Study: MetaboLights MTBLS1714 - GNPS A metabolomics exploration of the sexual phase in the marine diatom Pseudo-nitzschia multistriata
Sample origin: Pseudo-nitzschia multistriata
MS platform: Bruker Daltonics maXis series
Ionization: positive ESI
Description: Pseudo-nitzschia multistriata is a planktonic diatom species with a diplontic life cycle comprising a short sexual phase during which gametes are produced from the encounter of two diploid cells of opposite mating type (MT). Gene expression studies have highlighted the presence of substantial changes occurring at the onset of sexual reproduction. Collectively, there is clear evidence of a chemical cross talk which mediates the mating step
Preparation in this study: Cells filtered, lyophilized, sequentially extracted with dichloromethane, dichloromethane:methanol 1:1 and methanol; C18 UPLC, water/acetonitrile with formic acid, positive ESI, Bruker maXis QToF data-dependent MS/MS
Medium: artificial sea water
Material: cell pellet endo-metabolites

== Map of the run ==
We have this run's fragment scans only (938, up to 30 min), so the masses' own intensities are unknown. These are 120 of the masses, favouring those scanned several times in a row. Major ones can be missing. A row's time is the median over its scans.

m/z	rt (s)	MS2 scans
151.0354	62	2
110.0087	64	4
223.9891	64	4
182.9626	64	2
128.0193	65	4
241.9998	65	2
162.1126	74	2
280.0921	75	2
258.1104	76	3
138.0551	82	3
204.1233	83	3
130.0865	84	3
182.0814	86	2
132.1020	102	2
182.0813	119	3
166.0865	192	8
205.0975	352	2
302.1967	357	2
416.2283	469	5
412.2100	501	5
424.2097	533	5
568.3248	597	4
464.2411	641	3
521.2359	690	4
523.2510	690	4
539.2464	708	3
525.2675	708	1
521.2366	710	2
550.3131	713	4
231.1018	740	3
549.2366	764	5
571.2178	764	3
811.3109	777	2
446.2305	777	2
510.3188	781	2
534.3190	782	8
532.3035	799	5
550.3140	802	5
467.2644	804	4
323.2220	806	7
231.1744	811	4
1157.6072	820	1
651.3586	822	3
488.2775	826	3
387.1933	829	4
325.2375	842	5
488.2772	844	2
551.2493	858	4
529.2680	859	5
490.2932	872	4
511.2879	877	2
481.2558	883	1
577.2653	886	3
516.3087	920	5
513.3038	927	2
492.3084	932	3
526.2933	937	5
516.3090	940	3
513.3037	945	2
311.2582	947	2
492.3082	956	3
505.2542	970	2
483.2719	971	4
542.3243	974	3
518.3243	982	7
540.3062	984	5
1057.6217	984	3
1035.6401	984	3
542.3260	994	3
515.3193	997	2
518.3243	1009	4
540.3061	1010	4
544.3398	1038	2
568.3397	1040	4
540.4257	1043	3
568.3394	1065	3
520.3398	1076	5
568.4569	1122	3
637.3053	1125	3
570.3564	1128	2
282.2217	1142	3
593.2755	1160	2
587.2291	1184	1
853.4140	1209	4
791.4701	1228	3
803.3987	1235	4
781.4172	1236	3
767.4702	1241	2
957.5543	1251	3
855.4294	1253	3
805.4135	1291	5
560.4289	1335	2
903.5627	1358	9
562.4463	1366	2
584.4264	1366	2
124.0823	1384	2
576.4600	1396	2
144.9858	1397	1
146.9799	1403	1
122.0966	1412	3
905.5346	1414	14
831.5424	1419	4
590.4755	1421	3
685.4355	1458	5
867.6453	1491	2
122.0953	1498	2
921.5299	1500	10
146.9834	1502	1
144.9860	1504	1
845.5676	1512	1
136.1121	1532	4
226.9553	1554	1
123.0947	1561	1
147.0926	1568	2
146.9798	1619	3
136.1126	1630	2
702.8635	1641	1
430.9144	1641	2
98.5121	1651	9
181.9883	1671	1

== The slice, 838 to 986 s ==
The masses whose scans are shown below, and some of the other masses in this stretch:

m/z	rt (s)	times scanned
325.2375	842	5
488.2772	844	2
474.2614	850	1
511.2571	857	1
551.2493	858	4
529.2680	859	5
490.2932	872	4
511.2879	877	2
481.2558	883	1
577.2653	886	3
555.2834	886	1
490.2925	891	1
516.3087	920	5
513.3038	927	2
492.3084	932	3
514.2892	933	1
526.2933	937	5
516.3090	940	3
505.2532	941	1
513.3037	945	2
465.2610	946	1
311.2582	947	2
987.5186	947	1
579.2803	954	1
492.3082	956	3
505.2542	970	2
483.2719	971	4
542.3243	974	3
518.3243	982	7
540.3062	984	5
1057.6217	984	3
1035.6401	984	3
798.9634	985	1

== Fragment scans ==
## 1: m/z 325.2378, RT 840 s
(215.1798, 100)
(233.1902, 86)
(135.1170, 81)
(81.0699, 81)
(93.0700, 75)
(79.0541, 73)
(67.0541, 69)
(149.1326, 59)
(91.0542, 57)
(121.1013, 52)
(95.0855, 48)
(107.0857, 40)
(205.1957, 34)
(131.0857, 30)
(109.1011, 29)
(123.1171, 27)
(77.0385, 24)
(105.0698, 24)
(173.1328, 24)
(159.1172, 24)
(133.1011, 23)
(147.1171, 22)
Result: Probably MG 16:3, C19H32O4, as [M+H]+.
Peak formulas, by exact mass: 67.0541 C5H7+; 77.0385 C6H5+; 79.0541 C6H7+; 81.0699 C6H9+; 91.0542 C7H7+; 93.0700 C7H9+; 95.0855 C7H11+; 105.0698 C8H9+; 107.0857 C8H11+; 109.1011 C8H13+; 121.1013 C9H13+; 123.1171 C9H15+; 131.0857 C10H11+; 133.1011 C10H13+; 135.1170 C10H15+; 147.1171 C11H15+; 149.1326 C11H17+; 159.1172 C12H15+; 173.1328 C13H17+; 205.1957 C15H25+; 215.1798 C16H23+; 233.1902 C16H25O+ (loss of C3H8O3)

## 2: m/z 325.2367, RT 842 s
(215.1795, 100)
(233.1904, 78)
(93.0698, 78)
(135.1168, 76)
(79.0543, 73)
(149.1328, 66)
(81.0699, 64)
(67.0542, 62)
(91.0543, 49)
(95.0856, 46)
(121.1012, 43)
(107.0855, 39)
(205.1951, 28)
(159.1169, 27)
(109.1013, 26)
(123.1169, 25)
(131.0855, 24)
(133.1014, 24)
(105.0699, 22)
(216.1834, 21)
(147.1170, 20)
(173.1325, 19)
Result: Probably MG 16:3, C19H32O4, as [M+H]+.
Peak formulas, by exact mass: 67.0542 C5H7+; 79.0543 C6H7+; 81.0699 C6H9+; 91.0543 C7H7+; 93.0698 C7H9+; 95.0856 C7H11+; 105.0699 C8H9+; 107.0855 C8H11+; 109.1013 C8H13+; 121.1012 C9H13+; 123.1169 C9H15+; 131.0855 C10H11+; 133.1014 C10H13+; 135.1168 C10H15+; 147.1170 C11H15+; 149.1328 C11H17+; 159.1169 C12H15+; 173.1325 C13H17+; 205.1951 C15H25+; 215.1795 C16H23+; 233.1904 C16H25O+ (loss of C3H8O3)

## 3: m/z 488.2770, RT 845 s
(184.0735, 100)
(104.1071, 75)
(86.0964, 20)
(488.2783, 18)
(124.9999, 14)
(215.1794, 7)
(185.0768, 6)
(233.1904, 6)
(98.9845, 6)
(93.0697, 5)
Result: LPC 16:4, C24H42NO7P, [M+H]+; lysophosphatidylcholine by its class-specific fragments. The chain is known only by its carbons and double bonds.
Peak formulas, by exact mass: 86.0964 C5H12N+; 93.0697 C7H9+; 98.9845 H4O4P+; 104.1071 C5H14NO+; 124.9999 C2H6O4P+; 184.0735 C5H15NO4P+; 215.1794 C16H23+; 233.1904 C16H25O+; 488.2783 C24H43NO7P+ (precursor)

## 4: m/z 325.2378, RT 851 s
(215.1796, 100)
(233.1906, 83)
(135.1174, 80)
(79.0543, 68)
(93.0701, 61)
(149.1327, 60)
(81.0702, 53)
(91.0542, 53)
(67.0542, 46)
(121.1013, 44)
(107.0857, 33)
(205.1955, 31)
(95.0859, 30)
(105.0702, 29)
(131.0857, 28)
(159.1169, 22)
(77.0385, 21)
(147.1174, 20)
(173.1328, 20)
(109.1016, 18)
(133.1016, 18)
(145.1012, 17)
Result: Probably MG 16:3, C19H32O4, as [M+H]+.
Peak formulas, by exact mass: 67.0542 C5H7+; 77.0385 C6H5+; 79.0543 C6H7+; 81.0702 C6H9+; 91.0542 C7H7+; 93.0701 C7H9+; 95.0859 C7H11+; 105.0702 C8H9+; 107.0857 C8H11+; 109.1016 C8H13+; 121.1013 C9H13+; 131.0857 C10H11+; 133.1016 C10H13+; 135.1174 C10H15+; 145.1012 C11H13+; 147.1174 C11H15+; 149.1327 C11H17+; 159.1169 C12H15+; 173.1328 C13H17+; 205.1955 C15H25+; 215.1796 C16H23+; 233.1906 C16H25O+ (loss of C3H8O3)

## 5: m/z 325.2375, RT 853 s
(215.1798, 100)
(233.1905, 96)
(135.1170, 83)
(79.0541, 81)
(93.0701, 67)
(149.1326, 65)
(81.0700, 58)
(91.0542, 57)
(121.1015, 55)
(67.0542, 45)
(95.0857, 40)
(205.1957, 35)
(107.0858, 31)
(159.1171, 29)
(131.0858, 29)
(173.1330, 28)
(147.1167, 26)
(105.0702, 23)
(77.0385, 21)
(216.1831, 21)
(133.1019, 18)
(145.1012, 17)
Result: The ion is C19H33O4+.
Peak formulas, by exact mass: 67.0542 C5H7+; 77.0385 C6H5+; 79.0541 C6H7+; 81.0700 C6H9+; 91.0542 C7H7+; 93.0701 C7H9+; 95.0857 C7H11+; 105.0702 C8H9+; 107.0858 C8H11+; 121.1015 C9H13+; 131.0858 C10H11+; 133.1019 C10H13+; 135.1170 C10H15+; 145.1012 C11H13+; 147.1167 C11H15+; 149.1326 C11H17+; 159.1171 C12H15+; 173.1330 C13H17+; 205.1957 C15H25+; 215.1798 C16H23+; 233.1905 C16H25O+ (loss of C3H8O3)

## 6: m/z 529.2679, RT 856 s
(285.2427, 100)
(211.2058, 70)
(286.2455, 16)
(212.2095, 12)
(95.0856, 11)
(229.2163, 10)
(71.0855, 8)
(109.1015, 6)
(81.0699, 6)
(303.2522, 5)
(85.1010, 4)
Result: Probably SQMG 14:0, C23H44O11S, as [M+H]+.
Peak formulas, by exact mass: 71.0855 C5H11+; 81.0699 C6H9+; 85.1010 C6H13+; 95.0856 C7H11+; 109.1015 C8H13+; 211.2058 C14H27O+; 229.2163 C14H29O2+; 285.2427 C17H33O3+; 303.2522 C17H35O4+

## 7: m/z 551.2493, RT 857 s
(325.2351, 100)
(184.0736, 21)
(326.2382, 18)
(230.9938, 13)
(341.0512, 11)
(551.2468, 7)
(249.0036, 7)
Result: Appears at about the same time as scan 6, and the two masses fit one molecule, C23H44O11S, as [M+H]+ there and [M+Na]+ here. A weak lead: SQMG 14:0, C23H44O11S, [M+Na]+.
Peak formulas, by exact mass: 325.2351 C17H34NaO4+; 341.0512 C9H18NaO10S+; 551.2468 C23H44NaO11S+ (precursor)

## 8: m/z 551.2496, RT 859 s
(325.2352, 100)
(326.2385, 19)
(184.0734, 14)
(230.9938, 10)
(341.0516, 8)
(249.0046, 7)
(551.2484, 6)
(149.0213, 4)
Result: Appears at about the same time as scan 6, and together they fit one molecule, C23H44O11S, as [M+H]+ there and [M+Na]+ here. A weak lead: SQMG 14:0, C23H44O11S, [M+Na]+.
Peak formulas, by exact mass: 249.0046 C6H10NaO7S+; 325.2352 C17H34NaO4+; 341.0516 C9H18NaO10S+; 551.2484 C23H44NaO11S+ (precursor)

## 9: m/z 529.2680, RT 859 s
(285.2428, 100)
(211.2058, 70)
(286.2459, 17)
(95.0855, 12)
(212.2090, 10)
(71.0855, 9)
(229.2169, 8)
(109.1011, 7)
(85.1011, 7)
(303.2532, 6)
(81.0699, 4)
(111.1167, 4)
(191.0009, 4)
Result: Probably SQMG 14:0, C23H44O11S, as [M+H]+.
Peak formulas, by exact mass: 71.0855 C5H11+; 81.0699 C6H9+; 85.1011 C6H13+; 95.0855 C7H11+; 109.1011 C8H13+; 111.1167 C8H15+; 191.0009 C6H7O5S+; 211.2058 C14H27O+; 229.2169 C14H29O2+; 285.2428 C17H33O3+; 303.2532 C17H35O4+

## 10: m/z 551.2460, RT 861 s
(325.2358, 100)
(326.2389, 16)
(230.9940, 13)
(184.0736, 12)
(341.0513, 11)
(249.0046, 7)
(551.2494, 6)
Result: Elutes with scan 6, and the two masses fit one molecule, C23H44O11S, as [M+H]+ there and [M+Na]+ here. A weak lead: SQMG 14:0, C23H44O11S, [M+Na]+.
Peak formulas, by exact mass: 230.9940 C6H8NaO6S+; 249.0046 C6H10NaO7S+; 325.2358 C17H34NaO4+; 341.0513 C9H18NaO10S+; 551.2494 C23H44NaO11S+ (precursor)

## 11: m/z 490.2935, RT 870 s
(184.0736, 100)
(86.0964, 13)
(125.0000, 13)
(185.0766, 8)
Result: Level 3: LPC 16:3 | C24H44NO7P | [M+H]+. The chain is known only by its carbons and double bonds.
Peak formulas, by exact mass: 86.0964 C5H12N+; 125.0000 C2H6O4P+; 184.0736 C5H15NO4P+

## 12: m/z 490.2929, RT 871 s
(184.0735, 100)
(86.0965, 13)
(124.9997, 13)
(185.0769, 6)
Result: C24H45NO7P+; most likely C24H44NO7P as [M+H]+. No structure assigned.
Peak formulas, by exact mass: 86.0965 C5H12N+; 124.9997 C2H6O4P+; 184.0735 C5H15NO4P+

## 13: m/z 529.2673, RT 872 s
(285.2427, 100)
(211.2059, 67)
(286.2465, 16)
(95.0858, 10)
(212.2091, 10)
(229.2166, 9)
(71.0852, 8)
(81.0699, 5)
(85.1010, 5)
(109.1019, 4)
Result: Probably SQMG 14:0, C23H44O11S, as [M+H]+.
Peak formulas, by exact mass: 71.0852 C5H11+; 81.0699 C6H9+; 85.1010 C6H13+; 95.0858 C7H11+; 109.1019 C8H13+; 211.2059 C14H27O+; 229.2166 C14H29O2+; 285.2427 C17H33O3+

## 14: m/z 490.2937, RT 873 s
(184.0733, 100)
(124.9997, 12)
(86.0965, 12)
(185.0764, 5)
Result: C24H45NO7P+; most likely C24H44NO7P as [M+H]+. No structure assigned. Class: Glycerophospholipids.
Peak formulas, by exact mass: 86.0965 C5H12N+; 124.9997 C2H6O4P+; 184.0733 C5H15NO4P+

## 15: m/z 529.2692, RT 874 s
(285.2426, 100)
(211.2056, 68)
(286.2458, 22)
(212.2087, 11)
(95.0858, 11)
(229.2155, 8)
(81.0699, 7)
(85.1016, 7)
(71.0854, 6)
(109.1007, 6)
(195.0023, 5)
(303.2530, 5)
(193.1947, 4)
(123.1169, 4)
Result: A weak lead: SQMG 14:0, C23H44O11S, [M+H]+.
Peak formulas, by exact mass: 71.0854 C5H11+; 81.0699 C6H9+; 85.1016 C6H13+; 95.0858 C7H11+; 109.1007 C8H13+; 123.1169 C9H15+; 193.1947 C14H25+; 211.2056 C14H27O+; 229.2155 C14H29O2+; 285.2426 C17H33O3+; 303.2530 C17H35O4+

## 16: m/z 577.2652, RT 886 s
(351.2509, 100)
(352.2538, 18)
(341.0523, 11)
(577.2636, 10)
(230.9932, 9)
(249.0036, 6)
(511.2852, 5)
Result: A weak lead: SQMG 16:1, C25H46O11S, [M+Na]+.
Peak formulas, by exact mass: 351.2509 C19H36NaO4+; 577.2636 C25H46NaO11S+ (precursor)

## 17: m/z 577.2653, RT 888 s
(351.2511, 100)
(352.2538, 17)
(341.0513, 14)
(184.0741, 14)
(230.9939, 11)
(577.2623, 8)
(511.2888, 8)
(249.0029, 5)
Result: A weak lead: SQMG 16:1, C25H46O11S, [M+Na]+.
Peak formulas, by exact mass: 341.0513 C9H18NaO10S+; 351.2511 C19H36NaO4+; 511.2888 C25H44NaO9+ (loss of H2O2S); 577.2623 C25H46NaO11S+ (precursor)

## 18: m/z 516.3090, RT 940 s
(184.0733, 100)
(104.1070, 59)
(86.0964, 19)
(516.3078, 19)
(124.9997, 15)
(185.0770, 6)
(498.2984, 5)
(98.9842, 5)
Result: A weak lead: LPC 18:4, C26H46NO7P, [M+H]+.
Peak formulas, by exact mass: 86.0964 C5H12N+; 98.9842 H4O4P+; 104.1070 C5H14NO+; 124.9997 C2H6O4P+; 184.0733 C5H15NO4P+; 498.2984 C26H45NO6P+ (loss of H2O); 516.3078 C26H47NO7P+ (precursor)

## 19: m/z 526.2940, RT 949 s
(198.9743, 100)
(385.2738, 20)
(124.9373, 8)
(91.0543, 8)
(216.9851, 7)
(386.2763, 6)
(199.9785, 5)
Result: Best ion formula, uncertain: C27H45NO7P+.

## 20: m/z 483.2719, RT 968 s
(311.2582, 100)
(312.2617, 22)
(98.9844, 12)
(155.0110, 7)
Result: A weak lead: LPG 16:1, C22H43O9P, [M+H]+.
Peak formulas, by exact mass: 98.9844 H4O4P+; 155.0110 C3H8O5P+; 311.2582 C19H35O3+

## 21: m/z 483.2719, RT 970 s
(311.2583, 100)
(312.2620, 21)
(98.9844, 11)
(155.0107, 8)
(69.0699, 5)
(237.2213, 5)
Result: A weak lead: LPG 16:1, C22H43O9P, [M+H]+.
Peak formulas, by exact mass: 69.0699 C5H9+; 98.9844 H4O4P+; 155.0107 C3H8O5P+; 237.2213 C16H29O+; 311.2583 C19H35O3+

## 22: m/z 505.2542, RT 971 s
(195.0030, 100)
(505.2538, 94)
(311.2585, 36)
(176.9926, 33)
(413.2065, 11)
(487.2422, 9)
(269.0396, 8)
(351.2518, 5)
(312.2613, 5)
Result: Appears at about the same time as scan 20, and together they fit one molecule, C22H43O9P, as [M+H]+ there and [M+Na]+ here. [M+Na]+ of LPG 16:1, C22H43O9P.
Peak formulas, by exact mass: 176.9926 C3H7NaO5P+; 195.0030 C3H9NaO6P+; 311.2585 C19H35O3+; 413.2065 C19H35NaO6P+ (loss of C3H8O3); 487.2422 C22H41NaO8P+ (loss of H2O); 505.2538 C22H43NaO9P+ (precursor)

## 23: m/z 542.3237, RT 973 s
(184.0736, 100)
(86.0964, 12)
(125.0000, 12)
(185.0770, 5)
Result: The ion is C28H49NO7P+.
Peak formulas, by exact mass: 86.0964 C5H12N+; 125.0000 C2H6O4P+; 184.0736 C5H15NO4P+

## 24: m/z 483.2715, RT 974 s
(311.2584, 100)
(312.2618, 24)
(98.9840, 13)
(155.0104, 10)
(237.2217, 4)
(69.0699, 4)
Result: Appears at about the same time as scan 22, and together they fit one molecule, C22H43O9P, as [M+Na]+ there and [M+H]+ here. A weak lead: LPG 16:1, C22H43O9P, [M+H]+.
Peak formulas, by exact mass: 69.0699 C5H9+; 98.9840 H4O4P+; 155.0104 C3H8O5P+; 237.2217 C16H29O+; 311.2584 C19H35O3+

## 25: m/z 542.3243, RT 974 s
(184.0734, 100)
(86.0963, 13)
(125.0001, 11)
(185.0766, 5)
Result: The ion is C28H49NO7P+.
Peak formulas, by exact mass: 86.0963 C5H12N+; 125.0001 C2H6O4P+; 184.0734 C5H15NO4P+

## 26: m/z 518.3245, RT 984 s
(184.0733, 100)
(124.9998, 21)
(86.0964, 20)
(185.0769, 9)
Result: Level 3: LPC 18:3 | C26H48NO7P | [M+H]+.
Peak formulas, by exact mass: 86.0964 C5H12N+; 124.9998 C2H6O4P+; 184.0733 C5H15NO4P+

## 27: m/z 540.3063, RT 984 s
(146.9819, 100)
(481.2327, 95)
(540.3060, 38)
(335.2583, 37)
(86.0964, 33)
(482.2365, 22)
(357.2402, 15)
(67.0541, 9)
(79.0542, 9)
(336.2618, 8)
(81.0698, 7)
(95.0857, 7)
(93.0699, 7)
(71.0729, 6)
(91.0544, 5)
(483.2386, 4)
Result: Comes out with scan 26, and the two masses fit one molecule, C26H48NO7P, as [M+H]+ there and [M+Na]+ here. That would make the ion C26H48NNaO7P+.
Peak formulas, by exact mass: 67.0541 C5H7+; 79.0542 C6H7+; 81.0698 C6H9+; 86.0964 C5H12N+; 91.0544 C7H7+; 93.0699 C7H9+; 95.0857 C7H11+; 146.9819 C2H5NaO4P+; 335.2583 C21H35O3+; 481.2327 C23H39NaO7P+ (loss of C3H9N); 540.3060 C26H48NNaO7P+ (precursor)

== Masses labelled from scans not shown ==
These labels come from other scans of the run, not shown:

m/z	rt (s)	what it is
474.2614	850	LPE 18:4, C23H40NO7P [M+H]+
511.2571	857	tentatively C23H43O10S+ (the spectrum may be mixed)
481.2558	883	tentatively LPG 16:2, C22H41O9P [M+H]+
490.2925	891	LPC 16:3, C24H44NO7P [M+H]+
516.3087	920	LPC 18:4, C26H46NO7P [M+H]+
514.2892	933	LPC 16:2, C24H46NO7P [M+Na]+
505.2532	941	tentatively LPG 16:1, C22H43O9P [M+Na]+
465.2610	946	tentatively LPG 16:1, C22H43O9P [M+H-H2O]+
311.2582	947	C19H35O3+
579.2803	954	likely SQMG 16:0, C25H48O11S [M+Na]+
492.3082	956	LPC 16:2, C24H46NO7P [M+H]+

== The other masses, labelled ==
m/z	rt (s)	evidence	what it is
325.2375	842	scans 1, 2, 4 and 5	likely MG 16:3, C19H32O4 [M+H]+
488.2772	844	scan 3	LPC 16:4, C24H42NO7P [M+H]+
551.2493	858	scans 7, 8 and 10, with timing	probably [M+Na]+ of the molecule that gives 529.2680 (likely SQMG 14:0)
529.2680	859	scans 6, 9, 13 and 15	likely SQMG 14:0, C23H44O11S [M+H]+
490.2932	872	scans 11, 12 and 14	LPC 16:3, C24H44NO7P [M+H]+
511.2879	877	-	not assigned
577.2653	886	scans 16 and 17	tentatively SQMG 16:1, C25H46O11S [M+Na]+
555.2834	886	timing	probably [M+H]+ of the molecule that gives 577.2653 (tentatively SQMG 16:1)
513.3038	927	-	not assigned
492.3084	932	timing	probably [M+H]+ of the molecule that gives 514.2892 (LPC 16:2)
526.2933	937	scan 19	tentatively C27H45NO7P+
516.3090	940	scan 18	tentatively LPC 18:4, C26H46NO7P [M+H]+
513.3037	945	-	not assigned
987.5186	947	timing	probably [2M+Na]+ of the molecule that gives 465.2610 (tentatively LPG 16:1)
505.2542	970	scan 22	LPG 16:1, C22H43O9P [M+Na]+
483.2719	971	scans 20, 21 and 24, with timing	probably [M+H]+ of the molecule that gives 505.2542 (LPG 16:1)
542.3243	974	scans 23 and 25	C28H49NO7P+
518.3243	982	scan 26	LPC 18:3, C26H48NO7P [M+H]+
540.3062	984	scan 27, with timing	probably [M+Na]+ of the molecule that gives 518.3243 (LPC 18:3)
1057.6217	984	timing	probably [2M+Na]+ of the molecule that gives 518.3243 (LPC 18:3)
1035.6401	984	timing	probably [2M+H]+ of the molecule that gives 518.3243 (LPC 18:3)
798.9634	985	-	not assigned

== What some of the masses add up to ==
- At 859 s, 2 masses probably come from one molecule, likely SQMG 14:0 (C23H44O11S): 529.2680 [M+H]+ and 551.2493 [M+Na]+.
- At 886 s, 2 masses probably come from one molecule, tentatively SQMG 16:1 (C25H46O11S): 577.2653 [M+Na]+ and 555.2834 [M+H]+.
- At 933 s, 2 masses probably come from one molecule, LPC 16:2 (C24H46NO7P): 514.2892 [M+Na]+ and 492.3084 [M+H]+.
- At 946 s, 2 masses probably come from one molecule, tentatively LPG 16:1 (C22H43O9P): 465.2610 [M+H-H2O]+ and 987.5186 [2M+Na]+.
- At 970 s, 2 masses probably come from one molecule, LPG 16:1 (C22H43O9P): 505.2542 [M+Na]+ and 483.2719 [M+H]+.
- At 982 s, 4 masses probably come from one molecule, LPC 18:3 (C26H48NO7P): 518.3243 [M+H]+, 540.3062 [M+Na]+, 1035.6401 [2M+H]+ and 1057.6217 [2M+Na]+.